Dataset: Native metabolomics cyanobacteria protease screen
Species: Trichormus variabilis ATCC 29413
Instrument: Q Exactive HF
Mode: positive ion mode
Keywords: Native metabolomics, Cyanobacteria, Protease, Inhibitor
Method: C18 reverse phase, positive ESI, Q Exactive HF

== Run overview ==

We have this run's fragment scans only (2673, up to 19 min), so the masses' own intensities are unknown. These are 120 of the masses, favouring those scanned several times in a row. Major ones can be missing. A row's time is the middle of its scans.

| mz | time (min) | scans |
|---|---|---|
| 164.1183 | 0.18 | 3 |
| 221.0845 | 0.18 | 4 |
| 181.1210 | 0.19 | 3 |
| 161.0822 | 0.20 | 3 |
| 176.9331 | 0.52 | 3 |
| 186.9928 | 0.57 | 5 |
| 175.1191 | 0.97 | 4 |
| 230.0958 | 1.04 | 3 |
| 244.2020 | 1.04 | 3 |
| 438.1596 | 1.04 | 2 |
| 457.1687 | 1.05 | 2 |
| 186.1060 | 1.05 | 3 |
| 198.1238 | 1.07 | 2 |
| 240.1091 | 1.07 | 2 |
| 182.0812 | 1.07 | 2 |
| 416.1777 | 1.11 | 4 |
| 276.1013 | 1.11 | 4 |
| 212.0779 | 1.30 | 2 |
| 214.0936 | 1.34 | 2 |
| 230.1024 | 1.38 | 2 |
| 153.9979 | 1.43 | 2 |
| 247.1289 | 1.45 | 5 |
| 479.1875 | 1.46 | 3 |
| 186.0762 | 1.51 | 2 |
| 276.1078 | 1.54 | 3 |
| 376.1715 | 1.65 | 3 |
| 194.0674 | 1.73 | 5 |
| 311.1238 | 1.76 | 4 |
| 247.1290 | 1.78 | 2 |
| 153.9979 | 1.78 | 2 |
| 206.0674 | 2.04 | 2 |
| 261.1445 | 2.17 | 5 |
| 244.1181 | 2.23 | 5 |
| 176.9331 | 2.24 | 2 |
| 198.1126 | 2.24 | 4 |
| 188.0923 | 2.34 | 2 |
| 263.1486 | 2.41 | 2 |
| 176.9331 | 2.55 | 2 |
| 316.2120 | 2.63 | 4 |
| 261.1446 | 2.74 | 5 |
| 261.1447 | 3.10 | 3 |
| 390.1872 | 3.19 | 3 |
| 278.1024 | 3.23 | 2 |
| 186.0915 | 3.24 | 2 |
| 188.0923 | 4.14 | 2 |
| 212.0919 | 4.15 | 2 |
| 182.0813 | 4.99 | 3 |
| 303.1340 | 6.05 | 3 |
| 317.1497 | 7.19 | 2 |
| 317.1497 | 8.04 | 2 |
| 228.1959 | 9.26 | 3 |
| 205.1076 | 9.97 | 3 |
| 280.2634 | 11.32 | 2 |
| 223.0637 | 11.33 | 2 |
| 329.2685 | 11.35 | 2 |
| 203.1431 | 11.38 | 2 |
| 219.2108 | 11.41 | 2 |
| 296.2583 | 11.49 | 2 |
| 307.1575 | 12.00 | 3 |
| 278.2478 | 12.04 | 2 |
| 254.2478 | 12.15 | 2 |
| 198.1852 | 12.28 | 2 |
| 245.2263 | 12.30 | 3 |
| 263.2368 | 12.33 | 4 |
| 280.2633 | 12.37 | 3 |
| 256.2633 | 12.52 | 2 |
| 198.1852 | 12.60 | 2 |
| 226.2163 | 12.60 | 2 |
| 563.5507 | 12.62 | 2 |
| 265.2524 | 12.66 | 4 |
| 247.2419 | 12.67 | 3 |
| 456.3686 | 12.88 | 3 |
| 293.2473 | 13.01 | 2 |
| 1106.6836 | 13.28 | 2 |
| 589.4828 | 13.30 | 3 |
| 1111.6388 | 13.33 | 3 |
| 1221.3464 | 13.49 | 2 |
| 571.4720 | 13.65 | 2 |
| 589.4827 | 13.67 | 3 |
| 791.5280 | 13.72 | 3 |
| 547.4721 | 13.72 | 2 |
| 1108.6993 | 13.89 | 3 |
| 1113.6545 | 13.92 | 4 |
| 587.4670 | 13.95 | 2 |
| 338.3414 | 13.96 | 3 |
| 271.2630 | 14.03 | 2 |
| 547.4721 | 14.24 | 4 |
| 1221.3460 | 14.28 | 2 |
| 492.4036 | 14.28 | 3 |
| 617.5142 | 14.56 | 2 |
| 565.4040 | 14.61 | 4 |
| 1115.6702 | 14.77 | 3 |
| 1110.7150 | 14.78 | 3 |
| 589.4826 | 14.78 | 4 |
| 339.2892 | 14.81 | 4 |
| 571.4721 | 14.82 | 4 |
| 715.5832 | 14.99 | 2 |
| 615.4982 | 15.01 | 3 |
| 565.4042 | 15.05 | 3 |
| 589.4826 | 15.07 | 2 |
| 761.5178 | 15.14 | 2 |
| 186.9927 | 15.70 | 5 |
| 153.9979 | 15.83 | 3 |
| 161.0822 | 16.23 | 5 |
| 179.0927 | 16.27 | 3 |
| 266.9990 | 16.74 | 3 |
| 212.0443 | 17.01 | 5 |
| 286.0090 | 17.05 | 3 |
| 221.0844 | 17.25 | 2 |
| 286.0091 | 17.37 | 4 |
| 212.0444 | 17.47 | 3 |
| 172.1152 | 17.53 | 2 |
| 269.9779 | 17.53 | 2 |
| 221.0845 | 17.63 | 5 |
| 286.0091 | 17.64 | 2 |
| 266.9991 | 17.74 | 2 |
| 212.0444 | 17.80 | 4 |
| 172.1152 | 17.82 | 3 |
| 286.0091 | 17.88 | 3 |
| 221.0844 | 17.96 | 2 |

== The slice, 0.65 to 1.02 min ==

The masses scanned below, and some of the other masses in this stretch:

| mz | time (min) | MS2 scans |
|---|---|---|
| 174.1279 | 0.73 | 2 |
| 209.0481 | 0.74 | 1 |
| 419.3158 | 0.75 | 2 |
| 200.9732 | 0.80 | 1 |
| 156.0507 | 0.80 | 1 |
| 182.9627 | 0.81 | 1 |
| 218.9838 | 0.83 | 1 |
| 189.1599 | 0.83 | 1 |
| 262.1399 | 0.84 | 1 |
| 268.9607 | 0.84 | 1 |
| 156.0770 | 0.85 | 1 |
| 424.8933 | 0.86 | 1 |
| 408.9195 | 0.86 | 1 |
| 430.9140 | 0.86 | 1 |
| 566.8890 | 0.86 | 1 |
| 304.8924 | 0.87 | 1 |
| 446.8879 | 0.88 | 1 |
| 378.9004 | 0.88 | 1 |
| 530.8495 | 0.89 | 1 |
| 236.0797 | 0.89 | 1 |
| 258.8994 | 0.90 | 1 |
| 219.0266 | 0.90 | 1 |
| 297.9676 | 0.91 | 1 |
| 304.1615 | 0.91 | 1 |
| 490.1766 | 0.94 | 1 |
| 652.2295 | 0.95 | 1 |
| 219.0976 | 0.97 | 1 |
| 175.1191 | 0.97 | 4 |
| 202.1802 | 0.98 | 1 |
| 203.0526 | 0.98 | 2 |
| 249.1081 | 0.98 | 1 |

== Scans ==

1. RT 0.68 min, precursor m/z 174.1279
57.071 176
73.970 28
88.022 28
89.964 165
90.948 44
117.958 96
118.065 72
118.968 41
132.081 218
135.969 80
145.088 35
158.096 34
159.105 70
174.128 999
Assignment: Tentatively 2,2,4-Trimethyl-1,2-dihydroquinoline, CC1=CC(C)(C)Nc2ccccc21 (C12H15N, [M+H]+).
Possible structures for C12H15N [M+H]+ (probability): 2,2,4-Trimethyl-1,2-dihydroquinoline, CC1=CC(C)(C)Nc2ccccc21, p=65% | 3-tert-butyl-1H-indole, CC(C)(C)c1c[nH]c2ccccc12, p=6% | 2-tert-butyl-3H-indole, CC(C)(C)C1=Nc2ccccc2C1, p=4% | not listed, p=25%
Assigned peaks: 174.128 C12H16N+ (precursor) | 159.105 C11H13N+• | 158.096 C11H12N+ loss of CH4 | 145.088 C10H11N+• | 132.081 C9H10N+ loss of C3H6 | 118.065 C8H8N+ loss of C4H8 | 57.071 C4H9+

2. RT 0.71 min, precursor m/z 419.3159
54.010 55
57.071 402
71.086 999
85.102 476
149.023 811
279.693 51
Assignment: Formula candidates: C26H43O4+ 0.82. The first would be C26H42O4 as [M+H]+. If C26H43O4+: assigned ions: 149.023 C8H5O3+, 85.102 C6H13+, 71.086 C5H11+, 57.071 C4H9+. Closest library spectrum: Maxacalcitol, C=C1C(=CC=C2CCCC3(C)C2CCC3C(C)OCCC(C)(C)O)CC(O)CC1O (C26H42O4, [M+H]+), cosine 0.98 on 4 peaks; too weak to name it.

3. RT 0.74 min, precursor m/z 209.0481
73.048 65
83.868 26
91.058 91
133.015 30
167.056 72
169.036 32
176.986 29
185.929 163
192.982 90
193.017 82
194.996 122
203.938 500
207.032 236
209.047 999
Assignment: Reads as siloxane background ion. A better scan would help confirm this.

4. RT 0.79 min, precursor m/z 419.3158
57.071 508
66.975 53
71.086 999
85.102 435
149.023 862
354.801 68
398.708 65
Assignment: Formula only (level 4): C26H42O4, [M+H]+.
Assigned peaks: 149.023 C8H5O3+ | 85.102 C6H13+ | 71.086 C5H11+ | 57.071 C4H9+

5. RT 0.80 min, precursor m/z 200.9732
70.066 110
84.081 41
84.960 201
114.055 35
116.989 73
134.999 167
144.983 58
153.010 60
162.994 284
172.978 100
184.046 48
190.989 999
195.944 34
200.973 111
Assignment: Reads as calcium adduct ion (CaC8H3NO3+).

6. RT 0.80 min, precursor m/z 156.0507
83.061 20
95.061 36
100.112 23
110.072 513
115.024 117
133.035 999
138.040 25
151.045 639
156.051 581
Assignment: Reads as magnesium adduct ion (MgC5H10NO3+).

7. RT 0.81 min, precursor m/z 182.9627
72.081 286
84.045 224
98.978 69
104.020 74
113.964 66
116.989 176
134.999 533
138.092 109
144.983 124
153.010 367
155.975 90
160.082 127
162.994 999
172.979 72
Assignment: Reads as inorganic or metal-containing ion. A better scan would help confirm this.

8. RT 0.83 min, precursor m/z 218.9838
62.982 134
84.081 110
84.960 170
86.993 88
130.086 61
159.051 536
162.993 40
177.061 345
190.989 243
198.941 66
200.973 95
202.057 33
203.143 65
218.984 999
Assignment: Reads as inorganic or metal-containing ion. A better scan would help confirm this.

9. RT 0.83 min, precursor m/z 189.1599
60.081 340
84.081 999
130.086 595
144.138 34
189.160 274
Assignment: Ion formula C9H21N2O2+; adduct and structure open.
Assigned peaks: 189.160 C9H21N2O2+ (precursor) | 130.086 C6H12NO2+ loss of C3H9N | 84.081 C5H10N+ | 60.081 C3H10N+

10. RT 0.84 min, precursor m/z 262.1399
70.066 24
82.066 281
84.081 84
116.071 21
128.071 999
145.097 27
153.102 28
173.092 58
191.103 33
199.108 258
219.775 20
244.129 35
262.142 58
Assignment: Tentatively CC(NC(=O)C(N)CCCC(N)C(=O)O)C(=O)O or a related isomer (C10H19N3O5, [M+H]+).
Assigned peaks: 262.142 C10H20N3O5+ (precursor) | 199.108 C9H15N2O3+ loss of CH5NO2 | 173.092 C7H13N2O3+ loss of C3H7NO2 | 128.071 C6H10NO2+ | 84.081 C5H10N+ | 82.066 C5H8N+

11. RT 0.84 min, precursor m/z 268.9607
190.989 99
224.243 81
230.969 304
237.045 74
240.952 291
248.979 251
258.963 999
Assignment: Reads as inorganic or metal-containing ion.

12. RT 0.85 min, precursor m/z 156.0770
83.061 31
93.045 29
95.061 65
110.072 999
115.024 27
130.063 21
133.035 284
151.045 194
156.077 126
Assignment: [M+H]+ of C6H9N3O2, probably histidine, NC(Cc1c[nH]cn1)C(=O)O. Class: Carboxylic acids and derivatives.
Possible structures for C6H9N3O2 [M+H]+ (probability): histidine, NC(Cc1c[nH]cn1)C(=O)O, p=87% | not listed, p=13%
Assigned peaks: 156.077 C6H10N3O2+ (precursor) | 110.072 C5H8N3+ histidine immonium | 95.061 C5H7N2+ loss of CH3NO2

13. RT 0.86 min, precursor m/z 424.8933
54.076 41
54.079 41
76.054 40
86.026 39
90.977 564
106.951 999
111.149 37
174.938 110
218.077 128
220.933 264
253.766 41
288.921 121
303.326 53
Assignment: Reads as inorganic or metal-containing ion.

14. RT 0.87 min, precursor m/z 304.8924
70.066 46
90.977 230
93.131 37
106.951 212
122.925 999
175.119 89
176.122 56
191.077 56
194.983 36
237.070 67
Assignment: Reads as inorganic or metal-containing ion.

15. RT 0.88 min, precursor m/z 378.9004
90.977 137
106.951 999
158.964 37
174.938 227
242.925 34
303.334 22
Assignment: Reads as inorganic or metal-containing ion.

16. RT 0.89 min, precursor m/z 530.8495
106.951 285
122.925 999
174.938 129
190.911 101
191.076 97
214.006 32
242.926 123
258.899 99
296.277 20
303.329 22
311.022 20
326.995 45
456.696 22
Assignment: Reads as inorganic or metal-containing ion.

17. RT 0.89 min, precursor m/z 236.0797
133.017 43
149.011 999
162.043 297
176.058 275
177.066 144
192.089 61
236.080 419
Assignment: Ion formula probably C9H15KN3O2+. This ion alone may not settle the call.
Assigned peaks: 236.080 C9H15KN3O2+ (precursor) | 192.089 C8H15KN3+ loss of CO2 | 176.058 C7H11KN3+ loss of C2H4O2 | 162.043 C6H9KN3+ loss of C3H6O2 | 149.011 C5H6KN2O+ loss of C4H9NO | 133.017 C5H6KN2+

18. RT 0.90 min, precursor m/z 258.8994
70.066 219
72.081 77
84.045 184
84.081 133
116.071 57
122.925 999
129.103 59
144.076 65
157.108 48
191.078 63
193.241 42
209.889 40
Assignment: No formula scored well. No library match.

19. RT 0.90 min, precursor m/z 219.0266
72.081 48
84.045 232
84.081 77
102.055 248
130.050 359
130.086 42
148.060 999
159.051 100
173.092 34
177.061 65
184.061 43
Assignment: Fragments with one fitting formula: 130.050 C5H8NO3+, 102.055 C4H8NO2+, 84.045 C4H6NO+. Possible markers: 84.045 (glutamate or glutamine fragment). No formula scored well. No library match.

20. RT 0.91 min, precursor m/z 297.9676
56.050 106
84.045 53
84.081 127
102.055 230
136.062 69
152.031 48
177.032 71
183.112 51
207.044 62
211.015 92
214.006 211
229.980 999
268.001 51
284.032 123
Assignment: Reads as salt cluster ion (C6H8NO6Na3K+).

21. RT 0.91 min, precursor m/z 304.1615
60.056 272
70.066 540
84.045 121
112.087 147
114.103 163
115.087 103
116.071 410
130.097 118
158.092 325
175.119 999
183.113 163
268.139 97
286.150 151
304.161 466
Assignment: Ion C11H22N5O5+, likely [M+H]+ of C11H21N5O5; structure open. Class: Carboxylic acids and derivatives.
Possible structures for C11H21N5O5 [M+H]+ (probability): gamma-Glutamylarginine, N=C(N)NCCCC(NC(=O)CCC(N)C(=O)O)C(=O)O, p=45% | not listed, p=55%
Assigned peaks: 304.161 C11H22N5O5+ (precursor) | 183.113 C9H15N2O2+ | 175.119 C6H15N4O2+ | 158.092 C6H12N3O2+ | 130.097 C5H12N3O+ | 116.071 C5H10NO2+ | 115.087 C5H11N2O+ | 114.103 C5H12N3+ | 112.087 C5H10N3+ | 84.045 C4H6NO+ | 70.066 C4H8N+

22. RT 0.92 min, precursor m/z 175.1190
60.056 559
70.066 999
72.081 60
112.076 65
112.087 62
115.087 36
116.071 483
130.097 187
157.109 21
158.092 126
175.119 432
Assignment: Neutral formula C6H14N4O2 ([M+H]+); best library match Arginine, SMILES N=C(N)NCCCC(N)C(=O)O.
Assigned peaks: 175.119 C6H15N4O2+ (precursor) | 158.092 C6H12N3O2+ loss of NH3 | 157.109 C6H13N4O+ loss of H2O | 130.097 C5H12N3O+ loss of CH3NO | 116.071 C5H10NO2+ (piece *CCCC(N)C(=O)O) | 115.087 C5H11N2O+ loss of CH4N2O | 112.087 C5H10N3+ loss of CH5NO2 | 72.081 C4H10N+ | 70.066 C4H8N+

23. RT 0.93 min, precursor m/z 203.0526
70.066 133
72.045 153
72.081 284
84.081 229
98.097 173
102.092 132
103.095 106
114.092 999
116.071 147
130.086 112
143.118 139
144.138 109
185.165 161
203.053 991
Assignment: No formula scored well. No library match.

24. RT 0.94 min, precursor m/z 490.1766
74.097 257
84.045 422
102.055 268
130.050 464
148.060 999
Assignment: Fragments with one fitting formula: 130.050 C5H8NO3+, 102.055 C4H8NO2+, 84.045 C4H6NO+, 74.097 C4H12N+. Possible markers: 84.045 (glutamate or glutamine fragment). Formula candidates: C30H24N3O4+ 0.08. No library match.

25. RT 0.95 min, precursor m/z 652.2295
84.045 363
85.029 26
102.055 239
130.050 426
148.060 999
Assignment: Ion formula probably C23H42NO20+. This ion alone may not settle the call.
Assigned peaks: 148.060 C5H10NO4+ | 130.050 C5H8NO3+ | 102.055 C4H8NO2+ | 84.045 C4H6NO+

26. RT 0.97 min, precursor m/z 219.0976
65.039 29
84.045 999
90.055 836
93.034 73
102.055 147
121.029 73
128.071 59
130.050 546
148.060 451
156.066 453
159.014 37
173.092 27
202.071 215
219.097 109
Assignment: Tentatively CC(NC(=O)CCC(N)C(=O)O)C(=O)O (C8H14N2O5, [M+H]+). Class: Carboxylic acids and derivatives.
Possible structures for C8H14N2O5 [M+H]+ (probability): CC(NC(=O)CCC(N)C(=O)O)C(=O)O, p=65% | not listed, p=35%
Assigned peaks: 219.097 C8H15N2O5+ (precursor) | 202.071 C8H12NO5+ loss of NH3 | 156.066 C7H10NO3+ loss of CH5NO2 | 148.060 C5H10NO4+ loss of C3H5NO | 130.050 C5H8NO3+ loss of C3H7NO2 | 128.071 C6H10NO2+ loss of C2H5NO3 | 121.029 C7H5O2+ | 102.055 C4H8NO2+ | 93.034 C6H5O+ | 90.055 C3H8NO2+ | 84.045 C4H6NO+

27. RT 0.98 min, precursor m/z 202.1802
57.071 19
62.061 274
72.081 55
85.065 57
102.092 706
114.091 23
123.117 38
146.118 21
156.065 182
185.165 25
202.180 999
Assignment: Putatively 4-Hydroxy-1-(2-hydroxyethyl)-2,2,6,6-tetramethylpiperidine (C11H23NO2, [M+H]+): CC1(C)CC(O)CC(C)(C)N1CCO.
Assigned peaks: 202.180 C11H24NO2+ (precursor) | 146.118 C7H16NO2+ loss of C4H8 | 123.117 C9H15+ | 102.092 C5H12NO+ | 85.065 C5H9O+ | 62.061 C2H8NO+

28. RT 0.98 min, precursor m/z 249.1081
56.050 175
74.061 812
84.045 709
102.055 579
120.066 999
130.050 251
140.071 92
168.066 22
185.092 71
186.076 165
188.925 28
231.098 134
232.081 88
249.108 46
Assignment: [M+H]+ of C9H16N2O6, probably gamma-glutamylthreonine, CC(O)C(NC(=O)CCC(N)C(=O)O)C(=O)O. Class: Carboxylic acids and derivatives.
Possible structures for C9H16N2O6 [M+H]+ (probability): gamma-glutamylthreonine, CC(O)C(NC(=O)CCC(N)C(=O)O)C(=O)O, p=77% | not listed, p=23%
Assigned peaks: 249.108 C9H17N2O6+ (precursor) | 231.098 C9H15N2O5+ loss of H2O | 186.076 C8H12NO4+ loss of CH5NO2 | 185.092 C8H13N2O3+ loss of CH2O2 + H2O | 140.071 C7H10NO2+ | 130.050 C5H8NO3+ (piece *C(=O)CCC(N)C(=O)O) | 120.066 C4H10NO3+ (piece *NC(C(=O)O)C(C)O) | 102.055 C4H8NO2+ (piece *CCC(N)C(=O)O) | 84.045 C4H6NO+ | 74.061 C3H8NO+ | 56.050 C3H6N+

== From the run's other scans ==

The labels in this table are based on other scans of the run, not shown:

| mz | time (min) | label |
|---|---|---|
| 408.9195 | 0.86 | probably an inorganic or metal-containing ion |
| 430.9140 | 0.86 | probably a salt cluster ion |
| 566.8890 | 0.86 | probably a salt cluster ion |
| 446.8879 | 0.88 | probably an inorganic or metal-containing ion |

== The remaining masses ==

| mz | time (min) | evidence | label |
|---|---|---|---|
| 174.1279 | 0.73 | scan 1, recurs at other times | tentatively 2,2,4-Trimethyl-1,2-dihydroquinoline, C12H15N [M+H]+, usually a lab contaminant (perhaps background, or a peak's tail) |
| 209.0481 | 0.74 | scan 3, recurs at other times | probably a siloxane background ion (perhaps background, or a peak's tail) |
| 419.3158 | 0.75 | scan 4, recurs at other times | probably C26H42O4 [M+H]+ (perhaps background, or a peak's tail) |
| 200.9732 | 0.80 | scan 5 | probably a calcium adduct ion |
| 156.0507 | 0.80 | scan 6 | probably a magnesium adduct ion |
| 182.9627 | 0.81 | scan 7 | probably an inorganic or metal-containing ion |
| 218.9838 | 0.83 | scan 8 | probably an inorganic or metal-containing ion |
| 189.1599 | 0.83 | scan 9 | C9H21N2O2+ |
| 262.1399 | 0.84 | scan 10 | tentatively CC(NC(=O)C(N)CCCC(N)C(=O)O)C(=O)O or an isomer, C10H19N3O5 [M+H]+ |
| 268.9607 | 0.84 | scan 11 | probably an inorganic or metal-containing ion |
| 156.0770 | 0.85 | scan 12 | likely histidine, C6H9N3O2 [M+H]+ |
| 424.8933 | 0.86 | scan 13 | probably an inorganic or metal-containing ion |
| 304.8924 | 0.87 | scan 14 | probably an inorganic or metal-containing ion |
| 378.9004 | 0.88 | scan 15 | probably an inorganic or metal-containing ion |
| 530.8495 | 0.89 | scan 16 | probably an inorganic or metal-containing ion |
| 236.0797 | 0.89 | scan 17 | tentatively C9H15KN3O2+ |
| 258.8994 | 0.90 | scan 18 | unknown |
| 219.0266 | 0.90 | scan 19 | unknown |
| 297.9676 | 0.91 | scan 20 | probably a salt cluster ion |
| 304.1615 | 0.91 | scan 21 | probably C11H21N5O5 [M+H]+ |
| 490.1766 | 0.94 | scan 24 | unknown |
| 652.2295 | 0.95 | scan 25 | tentatively C23H42NO20+ |
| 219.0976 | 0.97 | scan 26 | tentatively CC(NC(=O)CCC(N)C(=O)O)C(=O)O, C8H14N2O5 [M+H]+ |
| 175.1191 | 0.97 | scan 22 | putatively Arginine, C6H14N4O2 [M+H]+ |
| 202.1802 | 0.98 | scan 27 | putatively 4-Hydroxy-1-(2-hydroxyethyl)-2,2,6,6-tetramethylpiperidine, C11H23NO2 [M+H]+, usually a lab contaminant |
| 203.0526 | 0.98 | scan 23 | unknown |
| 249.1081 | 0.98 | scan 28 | likely gamma-glutamylthreonine, C9H16N2O6 [M+H]+ |